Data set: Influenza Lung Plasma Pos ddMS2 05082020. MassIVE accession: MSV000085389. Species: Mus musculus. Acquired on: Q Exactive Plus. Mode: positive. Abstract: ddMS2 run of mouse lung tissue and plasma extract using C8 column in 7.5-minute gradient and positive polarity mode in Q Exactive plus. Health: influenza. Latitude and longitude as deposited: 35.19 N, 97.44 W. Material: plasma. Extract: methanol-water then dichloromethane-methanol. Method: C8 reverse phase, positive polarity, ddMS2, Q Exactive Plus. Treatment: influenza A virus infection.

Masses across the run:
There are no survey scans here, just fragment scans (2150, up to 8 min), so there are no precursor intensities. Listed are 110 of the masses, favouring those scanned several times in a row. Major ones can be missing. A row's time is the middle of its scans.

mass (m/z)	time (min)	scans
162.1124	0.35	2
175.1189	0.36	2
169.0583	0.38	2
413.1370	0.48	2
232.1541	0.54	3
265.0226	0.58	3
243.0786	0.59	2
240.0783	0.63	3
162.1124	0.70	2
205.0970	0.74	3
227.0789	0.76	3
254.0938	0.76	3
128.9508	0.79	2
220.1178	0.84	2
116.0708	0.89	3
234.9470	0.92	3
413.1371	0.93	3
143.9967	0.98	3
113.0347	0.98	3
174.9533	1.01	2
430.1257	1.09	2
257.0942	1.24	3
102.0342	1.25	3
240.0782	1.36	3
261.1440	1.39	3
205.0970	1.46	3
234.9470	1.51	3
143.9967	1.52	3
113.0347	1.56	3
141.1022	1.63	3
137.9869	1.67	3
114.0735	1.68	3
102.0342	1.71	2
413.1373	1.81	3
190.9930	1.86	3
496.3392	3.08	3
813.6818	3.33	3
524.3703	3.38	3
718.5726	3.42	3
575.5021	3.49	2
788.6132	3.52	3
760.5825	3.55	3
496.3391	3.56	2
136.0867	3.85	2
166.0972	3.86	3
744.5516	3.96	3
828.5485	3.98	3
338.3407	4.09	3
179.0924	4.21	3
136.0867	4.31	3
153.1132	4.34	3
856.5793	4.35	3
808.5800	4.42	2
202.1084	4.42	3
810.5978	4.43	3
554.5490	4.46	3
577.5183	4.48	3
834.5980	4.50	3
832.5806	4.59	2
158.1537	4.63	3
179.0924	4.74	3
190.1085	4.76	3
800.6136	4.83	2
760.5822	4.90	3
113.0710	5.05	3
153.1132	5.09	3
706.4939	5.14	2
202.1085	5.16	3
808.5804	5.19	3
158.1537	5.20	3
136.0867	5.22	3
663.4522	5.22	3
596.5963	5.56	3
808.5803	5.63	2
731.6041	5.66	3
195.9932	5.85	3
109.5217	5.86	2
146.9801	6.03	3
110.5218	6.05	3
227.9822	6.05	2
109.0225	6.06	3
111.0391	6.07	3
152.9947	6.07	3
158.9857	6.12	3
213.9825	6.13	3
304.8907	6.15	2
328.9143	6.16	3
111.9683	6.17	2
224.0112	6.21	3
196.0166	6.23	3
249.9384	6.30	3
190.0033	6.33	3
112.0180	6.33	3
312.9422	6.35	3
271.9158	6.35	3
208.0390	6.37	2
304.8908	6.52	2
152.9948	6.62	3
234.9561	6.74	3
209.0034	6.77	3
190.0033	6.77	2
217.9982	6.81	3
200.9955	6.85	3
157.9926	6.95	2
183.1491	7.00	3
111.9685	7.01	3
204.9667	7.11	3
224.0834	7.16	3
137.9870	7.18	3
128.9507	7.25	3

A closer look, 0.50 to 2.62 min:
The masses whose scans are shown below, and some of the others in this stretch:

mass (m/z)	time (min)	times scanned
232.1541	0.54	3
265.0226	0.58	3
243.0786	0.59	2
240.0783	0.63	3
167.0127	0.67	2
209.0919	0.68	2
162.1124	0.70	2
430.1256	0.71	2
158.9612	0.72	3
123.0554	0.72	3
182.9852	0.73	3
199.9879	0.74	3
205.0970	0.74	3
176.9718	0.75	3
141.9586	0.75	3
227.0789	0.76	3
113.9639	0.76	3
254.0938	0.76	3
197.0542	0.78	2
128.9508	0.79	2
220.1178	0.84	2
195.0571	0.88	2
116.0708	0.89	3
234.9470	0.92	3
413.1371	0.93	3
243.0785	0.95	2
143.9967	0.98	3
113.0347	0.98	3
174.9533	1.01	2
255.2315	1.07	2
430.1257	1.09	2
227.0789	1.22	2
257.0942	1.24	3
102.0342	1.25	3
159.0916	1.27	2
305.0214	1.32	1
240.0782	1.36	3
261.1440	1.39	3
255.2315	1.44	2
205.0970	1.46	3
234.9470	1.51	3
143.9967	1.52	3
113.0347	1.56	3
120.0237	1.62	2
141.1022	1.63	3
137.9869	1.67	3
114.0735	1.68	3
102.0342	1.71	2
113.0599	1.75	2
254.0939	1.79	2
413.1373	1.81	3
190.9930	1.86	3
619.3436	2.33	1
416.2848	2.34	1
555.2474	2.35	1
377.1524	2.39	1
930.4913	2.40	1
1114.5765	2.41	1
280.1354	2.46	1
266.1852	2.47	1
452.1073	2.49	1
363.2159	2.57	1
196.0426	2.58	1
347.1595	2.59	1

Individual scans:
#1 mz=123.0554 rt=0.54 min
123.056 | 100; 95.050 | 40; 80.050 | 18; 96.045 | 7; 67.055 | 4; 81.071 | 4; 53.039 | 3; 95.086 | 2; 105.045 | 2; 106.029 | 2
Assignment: Composition C6H7N2O+; not identified further.

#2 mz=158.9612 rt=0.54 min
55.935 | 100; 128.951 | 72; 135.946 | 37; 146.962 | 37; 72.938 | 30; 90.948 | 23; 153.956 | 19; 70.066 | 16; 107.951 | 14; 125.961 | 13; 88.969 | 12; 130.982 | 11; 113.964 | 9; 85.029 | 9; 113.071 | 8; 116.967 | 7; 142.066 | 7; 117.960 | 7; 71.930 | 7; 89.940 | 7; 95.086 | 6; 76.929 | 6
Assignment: Reads as inorganic or metal-containing ion. Estimated probability 0.80.

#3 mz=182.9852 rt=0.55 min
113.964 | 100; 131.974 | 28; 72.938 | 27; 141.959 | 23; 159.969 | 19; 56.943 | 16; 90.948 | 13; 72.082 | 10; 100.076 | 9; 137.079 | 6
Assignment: Reads as inorganic or metal-containing ion. Estimated probability 0.80.

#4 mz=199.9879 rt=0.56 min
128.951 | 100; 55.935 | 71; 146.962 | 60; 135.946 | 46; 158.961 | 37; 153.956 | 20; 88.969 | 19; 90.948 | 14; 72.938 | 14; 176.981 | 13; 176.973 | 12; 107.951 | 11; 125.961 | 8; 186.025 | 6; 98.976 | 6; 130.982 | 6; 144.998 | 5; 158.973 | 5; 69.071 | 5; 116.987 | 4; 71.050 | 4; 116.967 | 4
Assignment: Reads as inorganic or metal-containing ion. Estimated probability 0.80.

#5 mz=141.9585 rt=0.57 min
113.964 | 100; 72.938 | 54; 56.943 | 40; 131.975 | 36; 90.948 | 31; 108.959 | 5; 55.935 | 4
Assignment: Reads as inorganic or metal-containing ion. Estimated probability 0.80.

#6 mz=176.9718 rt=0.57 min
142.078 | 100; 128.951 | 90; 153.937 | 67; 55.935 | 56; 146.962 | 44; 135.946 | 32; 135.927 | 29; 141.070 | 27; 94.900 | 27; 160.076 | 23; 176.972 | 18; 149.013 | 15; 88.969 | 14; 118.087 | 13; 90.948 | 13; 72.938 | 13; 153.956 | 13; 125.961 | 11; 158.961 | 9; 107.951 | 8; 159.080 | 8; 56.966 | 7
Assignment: Reads as inorganic or metal-containing ion. Estimated probability 0.80.

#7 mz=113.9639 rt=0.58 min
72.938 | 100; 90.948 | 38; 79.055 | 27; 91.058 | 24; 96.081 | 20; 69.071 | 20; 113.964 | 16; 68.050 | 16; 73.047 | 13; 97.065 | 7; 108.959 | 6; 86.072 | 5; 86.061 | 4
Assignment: Probably not a sample metabolite as such: iron adduct ion, FeC2H4NO+. Estimated probability 0.97.

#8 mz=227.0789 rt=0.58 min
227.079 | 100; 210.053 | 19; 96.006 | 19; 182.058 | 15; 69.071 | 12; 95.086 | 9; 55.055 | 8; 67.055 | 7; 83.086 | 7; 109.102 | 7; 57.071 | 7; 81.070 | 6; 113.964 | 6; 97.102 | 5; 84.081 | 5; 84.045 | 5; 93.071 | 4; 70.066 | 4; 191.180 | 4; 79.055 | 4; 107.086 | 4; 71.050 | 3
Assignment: [M+Na]+ of C11H12N2O2, probably Tryptophan, NC(Cc1c[nH]c2ccccc12)C(=O)O. Estimated probability 0.75.
Structure candidates for C11H12N2O2 [M+Na]+, most likely first: 0.75 Tryptophan, NC(Cc1c[nH]c2ccccc12)C(=O)O; 0.25 none of these
Peaks: m/z 55.055 C4H7+; m/z 57.071 C4H9+; m/z 67.055 C5H7+; m/z 69.071 C5H9+; m/z 70.066 C4H8N+; m/z 71.050 C4H7O+; m/z 79.055 C6H7+; m/z 81.070 C6H9+; m/z 84.045 C4H6NO+; m/z 84.081 C5H10N+; m/z 93.071 C7H9+; m/z 95.086 C7H11+; m/z 96.006 C2H3NNaO2+; m/z 107.086 C8H11+; m/z 182.058 C10H9NNaO+; m/z 210.053 C11H9NNaO2+; m/z 227.079 C11H12N2NaO2+ (precursor)

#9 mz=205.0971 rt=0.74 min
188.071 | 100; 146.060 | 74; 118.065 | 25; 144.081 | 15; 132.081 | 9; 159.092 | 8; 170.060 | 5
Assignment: Elutes with scan 8, and the two masses fit one molecule, C11H12N2O2, as [M+Na]+ there and [M+H]+ here. Putatively Tryptophan (C11H12N2O2, [M+H]+): NC(Cc1c[nH]c2ccccc12)C(=O)O Alternative with the same formula: O=C(O)CNCc1c[nH]c2ccccc12.
Peaks: m/z 118.065 C8H8N+; m/z 132.081 C9H10N+; m/z 144.081 C10H10N+; m/z 146.060 C9H8NO+; m/z 159.092 C10H11N2+; m/z 170.060 C11H8NO+; m/z 188.071 C11H10NO2+

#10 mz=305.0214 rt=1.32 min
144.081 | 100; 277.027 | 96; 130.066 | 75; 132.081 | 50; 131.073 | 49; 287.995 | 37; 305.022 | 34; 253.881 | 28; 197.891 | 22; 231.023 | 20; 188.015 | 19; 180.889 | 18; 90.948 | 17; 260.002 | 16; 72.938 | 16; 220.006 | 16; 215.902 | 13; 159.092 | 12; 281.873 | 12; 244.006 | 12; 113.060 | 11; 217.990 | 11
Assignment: Probably not a sample metabolite as such: iron adduct ion, FeC12H13N2O4+. Estimated probability 0.62.

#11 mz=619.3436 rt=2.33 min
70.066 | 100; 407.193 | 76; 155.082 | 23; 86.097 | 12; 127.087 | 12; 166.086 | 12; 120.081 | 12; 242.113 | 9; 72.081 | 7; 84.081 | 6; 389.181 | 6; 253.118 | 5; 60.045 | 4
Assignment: Likely formula C30H46N6O8 ([M+H]+, ion C30H47N6O8+). Estimated probability 0.97.
Peaks: m/z 60.045 C2H6NO+; m/z 70.066 C4H8N+; m/z 72.081 C4H10N+; m/z 84.081 C5H10N+; m/z 86.097 C5H12N+; m/z 120.081 C8H10N+; m/z 127.087 C6H11N2O+; m/z 155.082 C7H11N2O2+; m/z 166.086 C9H12NO2+; m/z 407.193 C19H27N4O6+

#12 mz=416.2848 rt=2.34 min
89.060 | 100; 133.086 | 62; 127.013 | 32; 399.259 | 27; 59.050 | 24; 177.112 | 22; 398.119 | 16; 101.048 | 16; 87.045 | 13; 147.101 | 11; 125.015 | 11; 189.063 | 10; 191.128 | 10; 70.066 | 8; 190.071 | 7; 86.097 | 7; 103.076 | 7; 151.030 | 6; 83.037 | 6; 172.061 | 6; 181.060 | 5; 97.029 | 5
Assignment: Best ion formula, uncertain: C18H42NO9+. Estimated probability 0.77.
Peaks: m/z 59.050 C3H7O+; m/z 87.045 C4H7O2+; m/z 89.060 C4H9O2+; m/z 97.029 C5H5O2+; m/z 103.076 C5H11O2+; m/z 133.086 C6H13O3+; m/z 147.101 C7H15O3+; m/z 172.061 C7H10NO4+; m/z 177.112 C8H17O4+; m/z 190.071 C7H12NO5+; m/z 191.128 C9H19O4+; m/z 399.259 C18H39O9+

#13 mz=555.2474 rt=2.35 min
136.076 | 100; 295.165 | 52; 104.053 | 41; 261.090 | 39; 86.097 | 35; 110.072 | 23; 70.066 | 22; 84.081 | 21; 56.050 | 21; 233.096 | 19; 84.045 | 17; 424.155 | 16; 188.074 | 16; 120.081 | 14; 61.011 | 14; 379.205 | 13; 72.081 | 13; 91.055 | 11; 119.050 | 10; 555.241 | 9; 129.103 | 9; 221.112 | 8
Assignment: Likely formula C25H38N4O8S ([M+H]+, ion C25H39N4O8S+). Estimated probability 0.97.
Structure candidates for C25H38N4O8S [M+H]+, most likely first: 0.12 CCC(C)C(NC(=O)C(Cc1ccc(O)cc1)NC(=O)C(CCC(=O)O)NC(=O)C(N)CCSC)C(=O)O (in silico); 0.07 CSCCC(N)C(=O)NC(CCC(=O)O)C(=O)NC(Cc1ccc(O)cc1)C(=O)NC(CC(C)C)C(=O)O (in silico); 0.81 none of these
Peaks: m/z 56.050 C3H6N+; m/z 61.011 C2H5S+; m/z 70.066 C4H8N+; m/z 72.081 C4H10N+; m/z 84.045 C4H6NO+; m/z 84.081 C5H10N+; m/z 86.097 C5H12N+; m/z 91.055 C7H7+; m/z 104.053 C4H10NS+; m/z 110.072 C5H8N3+; m/z 119.050 C8H7O+; m/z 120.081 C8H10N+; m/z 129.103 C6H13N2O+; m/z 136.076 C8H10NO+; m/z 188.074 C8H14NO2S+; m/z 221.112 C12H17N2S+; m/z 261.090 C16H11N3O+•; m/z 295.165 C15H23N2O4+; m/z 379.205 C20H31N2O3S+; m/z 424.155 C19H26N3O6S+

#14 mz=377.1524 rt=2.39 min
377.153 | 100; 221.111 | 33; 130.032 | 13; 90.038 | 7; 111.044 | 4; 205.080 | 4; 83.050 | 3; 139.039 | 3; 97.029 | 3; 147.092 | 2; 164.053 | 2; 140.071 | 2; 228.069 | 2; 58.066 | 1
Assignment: Best ion formula, uncertain: C19H25N2O4S+. Estimated probability 0.53.
Peaks: m/z 58.066 C3H8N+; m/z 83.050 C5H7O+; m/z 90.038 C3H8NS+; m/z 97.029 C5H5O2+; m/z 111.044 C6H7O2+; m/z 130.032 C5H8NOS+; m/z 139.039 C7H7O3+; m/z 140.071 C7H10NO2+; m/z 147.092 C9H11N2+; m/z 164.053 C9H10NS+; m/z 205.080 C11H13N2S+; m/z 221.111 C12H17N2S+; m/z 228.069 C10H14NO3S+; m/z 377.153 C19H25N2O4S+ (precursor)

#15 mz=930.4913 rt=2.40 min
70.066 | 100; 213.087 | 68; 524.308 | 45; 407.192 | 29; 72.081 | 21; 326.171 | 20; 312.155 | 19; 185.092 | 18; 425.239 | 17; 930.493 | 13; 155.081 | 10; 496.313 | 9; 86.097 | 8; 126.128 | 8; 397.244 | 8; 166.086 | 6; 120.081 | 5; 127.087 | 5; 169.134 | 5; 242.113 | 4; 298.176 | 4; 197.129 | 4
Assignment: Likely formula C44H67N9O13 ([M+H]+, ion C44H68N9O13+). Estimated probability 0.93.
Peaks: m/z 70.066 C4H8N+; m/z 72.081 C4H10N+; m/z 86.097 C5H12N+; m/z 120.081 C8H10N+; m/z 126.128 C8H16N+; m/z 127.087 C6H11N2O+; m/z 155.081 C7H11N2O2+; m/z 166.086 C9H12NO2+; m/z 169.134 C9H17N2O+; m/z 185.092 C8H13N2O3+; m/z 197.129 C10H17N2O2+; m/z 312.155 C10H18N9O3+; m/z 326.171 C11H20N9O3+; m/z 930.493 C44H68N9O13+ (precursor)

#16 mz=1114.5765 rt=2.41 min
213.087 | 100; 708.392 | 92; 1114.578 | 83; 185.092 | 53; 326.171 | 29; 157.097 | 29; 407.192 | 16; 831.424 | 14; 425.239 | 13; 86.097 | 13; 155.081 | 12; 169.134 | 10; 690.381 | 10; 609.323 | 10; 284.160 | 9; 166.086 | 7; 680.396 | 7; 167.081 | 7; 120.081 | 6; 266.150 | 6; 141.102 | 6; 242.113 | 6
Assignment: By mass alone: 120.081 C8H10N+, 86.097 C5H12N+. No formula scored well. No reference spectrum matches.

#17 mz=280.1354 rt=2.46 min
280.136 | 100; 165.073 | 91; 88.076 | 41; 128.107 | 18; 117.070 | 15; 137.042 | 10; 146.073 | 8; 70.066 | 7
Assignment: Level 2: 2-Methyl-4'-(methylthio)-2-morpholinopropiophenone | C15H21NO2S | [M+H]+ | CSc1ccc(C(=O)C(C)(C)N2CCOCC2)cc1.
Peaks: m/z 70.066 C4H8N+; m/z 88.076 C4H10NO+ from *N1CCOCC1; m/z 117.070 C9H9+; m/z 128.107 C7H14NO+ from *C(C)(C)N1CCOCC1; m/z 137.042 C8H9S+; m/z 165.073 C10H13S+; m/z 280.136 C15H22NO2S+ (precursor)

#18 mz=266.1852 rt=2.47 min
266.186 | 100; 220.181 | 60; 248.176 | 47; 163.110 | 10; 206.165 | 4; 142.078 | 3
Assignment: Likely formula C14H23N3O2 ([M+H]+, ion C14H24N3O2+). Estimated probability 0.85.
Peaks: m/z 163.110 C9H13N3+•; m/z 206.165 C12H20N3+; m/z 220.181 C13H22N3+; m/z 248.176 C14H22N3O+; m/z 266.186 C14H24N3O2+ (precursor)

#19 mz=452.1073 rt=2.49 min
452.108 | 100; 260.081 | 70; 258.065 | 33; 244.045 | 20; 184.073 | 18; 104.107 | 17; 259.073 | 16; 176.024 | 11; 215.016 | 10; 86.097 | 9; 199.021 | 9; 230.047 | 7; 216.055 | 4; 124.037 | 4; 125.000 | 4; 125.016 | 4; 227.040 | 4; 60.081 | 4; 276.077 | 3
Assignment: Likely formula C19H24ClNO8 ([M+Na]+, ion C19H24ClNNaO8+). Another ion of the same compound would help confirm this. Estimated probability 0.74.
Peaks: m/z 60.081 C3H10N+; m/z 86.097 C5H12N+; m/z 104.107 C5H14NO+; m/z 124.037 C4H7NNaO2+; m/z 125.016 C7H6Cl+; m/z 176.024 C8H8ClNNa+; m/z 199.021 C6H8NaO6+; m/z 215.016 C6H8NaO7+; m/z 216.055 C11H12ClNNa+; m/z 230.047 C12H12ClNaO+•; m/z 244.045 C7H11NNaO7+; m/z 260.081 C13H16ClNNaO+; m/z 276.077 C13H16ClNNaO2+; m/z 452.108 C19H24ClNNaO8+ (precursor)

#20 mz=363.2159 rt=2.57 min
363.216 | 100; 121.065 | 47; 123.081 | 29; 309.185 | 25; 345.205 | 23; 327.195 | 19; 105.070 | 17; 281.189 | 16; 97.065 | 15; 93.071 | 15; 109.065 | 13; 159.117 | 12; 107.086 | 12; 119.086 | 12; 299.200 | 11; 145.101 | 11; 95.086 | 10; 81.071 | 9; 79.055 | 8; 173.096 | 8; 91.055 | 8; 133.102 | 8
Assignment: Likely formula C21H30O5 ([M+H]+, ion C21H31O5+). Estimated probability 0.99.
Structure candidates for C21H30O5 [M+H]+, most likely first: 0.13 Hydrocortisone, CC12CCC(=O)C=C1CCC1C2C(O)CC2(C)C1CCC2(O)C(=O)CO; 0.07 6-Hydroxycorticosterone, CC12CCC(=O)C=C1C(O)CC1C2C(O)CC2(C)C(C(=O)CO)CCC12; 0.06 CC12CCC(=O)C=C1CCC1C2C(O)CC2(C=O)C(C(O)CO)CCC12; 0.05 CC12CCC(=O)C=C1CCC1C2C(O)CC2(C)C(C(=O)C(O)O)CCC12; 0.69 none of these
Peaks: m/z 79.055 C6H7+; m/z 81.071 C6H9+; m/z 91.055 C7H7+; m/z 93.071 C7H9+; m/z 95.086 C7H11+; m/z 97.065 C6H9O+; m/z 105.070 C8H9+; m/z 107.086 C8H11+; m/z 109.065 C7H9O+; m/z 119.086 C9H11+; m/z 121.065 C8H9O+; m/z 123.081 C8H11O+; m/z 133.102 C10H13+; m/z 145.101 C11H13+; m/z 159.117 C12H15+; m/z 173.096 C12H13O+; m/z 309.185 C21H25O2+; m/z 363.216 C21H31O5+ (precursor)

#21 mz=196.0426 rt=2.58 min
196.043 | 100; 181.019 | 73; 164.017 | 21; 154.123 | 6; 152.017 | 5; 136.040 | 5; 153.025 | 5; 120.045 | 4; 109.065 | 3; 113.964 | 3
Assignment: Likely formula C9H9NO2S ([M+H]+, ion C9H10NO2S+). Estimated probability 0.82.
Peaks: m/z 109.065 C7H9O+; m/z 113.964 C3NO2S+; m/z 120.045 C7H6NO+; m/z 136.040 C7H6NO2+; m/z 152.017 C7H6NOS+; m/z 164.017 C8H6NOS+; m/z 181.019 C8H7NO2S+•; m/z 196.043 C9H10NO2S+ (precursor)

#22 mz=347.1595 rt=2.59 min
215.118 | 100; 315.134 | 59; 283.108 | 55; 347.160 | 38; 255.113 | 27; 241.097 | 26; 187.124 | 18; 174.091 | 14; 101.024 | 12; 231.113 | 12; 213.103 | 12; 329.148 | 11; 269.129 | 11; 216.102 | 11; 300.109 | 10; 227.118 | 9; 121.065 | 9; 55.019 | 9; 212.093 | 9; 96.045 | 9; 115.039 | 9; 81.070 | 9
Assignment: Composition C18H23N2O5+; not identified further. Estimated probability 0.99.
Peaks: m/z 55.019 C3H3O+; m/z 81.070 C6H9+; m/z 96.045 C5H6NO+; m/z 101.024 C4H5O3+; m/z 115.039 C5H7O3+; m/z 121.065 C8H9O+; m/z 174.091 C11H12NO+; m/z 187.124 C12H15N2+; m/z 212.093 C10H14NO4+; m/z 213.103 C13H13N2O+; m/z 215.118 C13H15N2O+; m/z 216.102 C13H14NO2+; m/z 227.118 C14H15N2O+; m/z 231.113 C13H15N2O2+; m/z 241.097 C14H13N2O2+; m/z 255.113 C15H15N2O2+; m/z 269.129 C16H17N2O2+; m/z 283.108 C16H15N2O3+; m/z 315.134 C17H19N2O4+; m/z 347.160 C18H23N2O5+ (precursor)

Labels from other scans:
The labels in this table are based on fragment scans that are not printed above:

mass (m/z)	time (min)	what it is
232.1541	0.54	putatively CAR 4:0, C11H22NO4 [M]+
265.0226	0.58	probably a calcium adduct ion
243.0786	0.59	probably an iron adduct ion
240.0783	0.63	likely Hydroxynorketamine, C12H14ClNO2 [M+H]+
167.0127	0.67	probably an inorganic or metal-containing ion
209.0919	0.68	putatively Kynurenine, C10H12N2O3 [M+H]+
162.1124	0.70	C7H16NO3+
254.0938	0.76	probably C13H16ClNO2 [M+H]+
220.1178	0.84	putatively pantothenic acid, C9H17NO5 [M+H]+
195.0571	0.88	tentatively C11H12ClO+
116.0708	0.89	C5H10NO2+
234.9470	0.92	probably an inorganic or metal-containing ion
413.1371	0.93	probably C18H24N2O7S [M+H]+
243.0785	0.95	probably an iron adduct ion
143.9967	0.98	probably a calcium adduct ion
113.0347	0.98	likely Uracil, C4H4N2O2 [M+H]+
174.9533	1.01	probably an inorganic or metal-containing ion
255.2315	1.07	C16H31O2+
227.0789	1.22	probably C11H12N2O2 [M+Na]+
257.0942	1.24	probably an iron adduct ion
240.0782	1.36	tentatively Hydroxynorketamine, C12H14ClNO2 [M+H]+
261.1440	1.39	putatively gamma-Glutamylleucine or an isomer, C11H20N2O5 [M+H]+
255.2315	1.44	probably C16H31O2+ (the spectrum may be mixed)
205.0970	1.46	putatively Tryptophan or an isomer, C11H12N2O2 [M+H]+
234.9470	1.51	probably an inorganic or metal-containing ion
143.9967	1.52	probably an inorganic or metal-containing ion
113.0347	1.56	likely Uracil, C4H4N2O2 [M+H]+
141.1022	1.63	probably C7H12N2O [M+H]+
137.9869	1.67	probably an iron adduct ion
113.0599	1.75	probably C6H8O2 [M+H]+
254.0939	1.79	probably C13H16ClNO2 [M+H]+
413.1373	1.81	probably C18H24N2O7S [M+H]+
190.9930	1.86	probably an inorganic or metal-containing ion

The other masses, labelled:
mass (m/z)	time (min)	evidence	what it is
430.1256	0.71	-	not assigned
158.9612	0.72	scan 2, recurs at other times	probably an inorganic or metal-containing ion (perhaps background, or a peak's tail)
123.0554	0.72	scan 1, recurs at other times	probably C6H7N2O+ (perhaps background, or a peak's tail)
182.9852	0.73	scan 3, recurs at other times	probably an inorganic or metal-containing ion (perhaps background, or a peak's tail)
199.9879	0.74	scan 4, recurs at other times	probably an inorganic or metal-containing ion (perhaps background, or a peak's tail)
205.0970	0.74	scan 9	putatively Tryptophan or an isomer, C11H12N2O2 [M+H]+
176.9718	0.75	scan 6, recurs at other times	probably an inorganic or metal-containing ion (perhaps background, or a peak's tail)
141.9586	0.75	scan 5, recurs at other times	probably an inorganic or metal-containing ion (perhaps background, or a peak's tail)
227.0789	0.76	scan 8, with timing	probably [M+Na]+ of the molecule that gives 205.0970 (putatively Tryptophan or an isomer)
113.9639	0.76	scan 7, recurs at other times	probably an iron adduct ion (perhaps background, or a peak's tail)
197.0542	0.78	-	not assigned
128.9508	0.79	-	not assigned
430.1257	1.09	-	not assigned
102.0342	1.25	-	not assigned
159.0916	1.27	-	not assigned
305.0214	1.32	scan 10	probably an iron adduct ion
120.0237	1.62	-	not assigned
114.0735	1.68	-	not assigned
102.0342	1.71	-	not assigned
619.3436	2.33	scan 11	probably C30H46N6O8 [M+H]+
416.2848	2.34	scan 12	tentatively C18H42NO9+
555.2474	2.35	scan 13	probably C25H38N4O8S [M+H]+
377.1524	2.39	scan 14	tentatively C19H25N2O4S+
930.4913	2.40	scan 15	probably C44H67N9O13 [M+H]+
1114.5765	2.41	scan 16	not assigned
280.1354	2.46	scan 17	putatively 2-Methyl-4'-(methylthio)-2-morpholinopropiophenone, C15H21NO2S [M+H]+, usually a lab contaminant
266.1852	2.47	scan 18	probably C14H23N3O2 [M+H]+
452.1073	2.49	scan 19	probably C19H24ClNO8 [M+Na]+
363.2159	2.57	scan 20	probably C21H30O5 [M+H]+
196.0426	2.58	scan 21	probably C9H9NO2S [M+H]+
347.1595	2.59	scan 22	C18H23N2O5+

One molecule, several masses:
- At 0.74 min, 2 masses probably come from one molecule, putatively Tryptophan or an isomer (C11H12N2O2): 205.0970 [M+H]+ and 227.0789 [M+Na]+.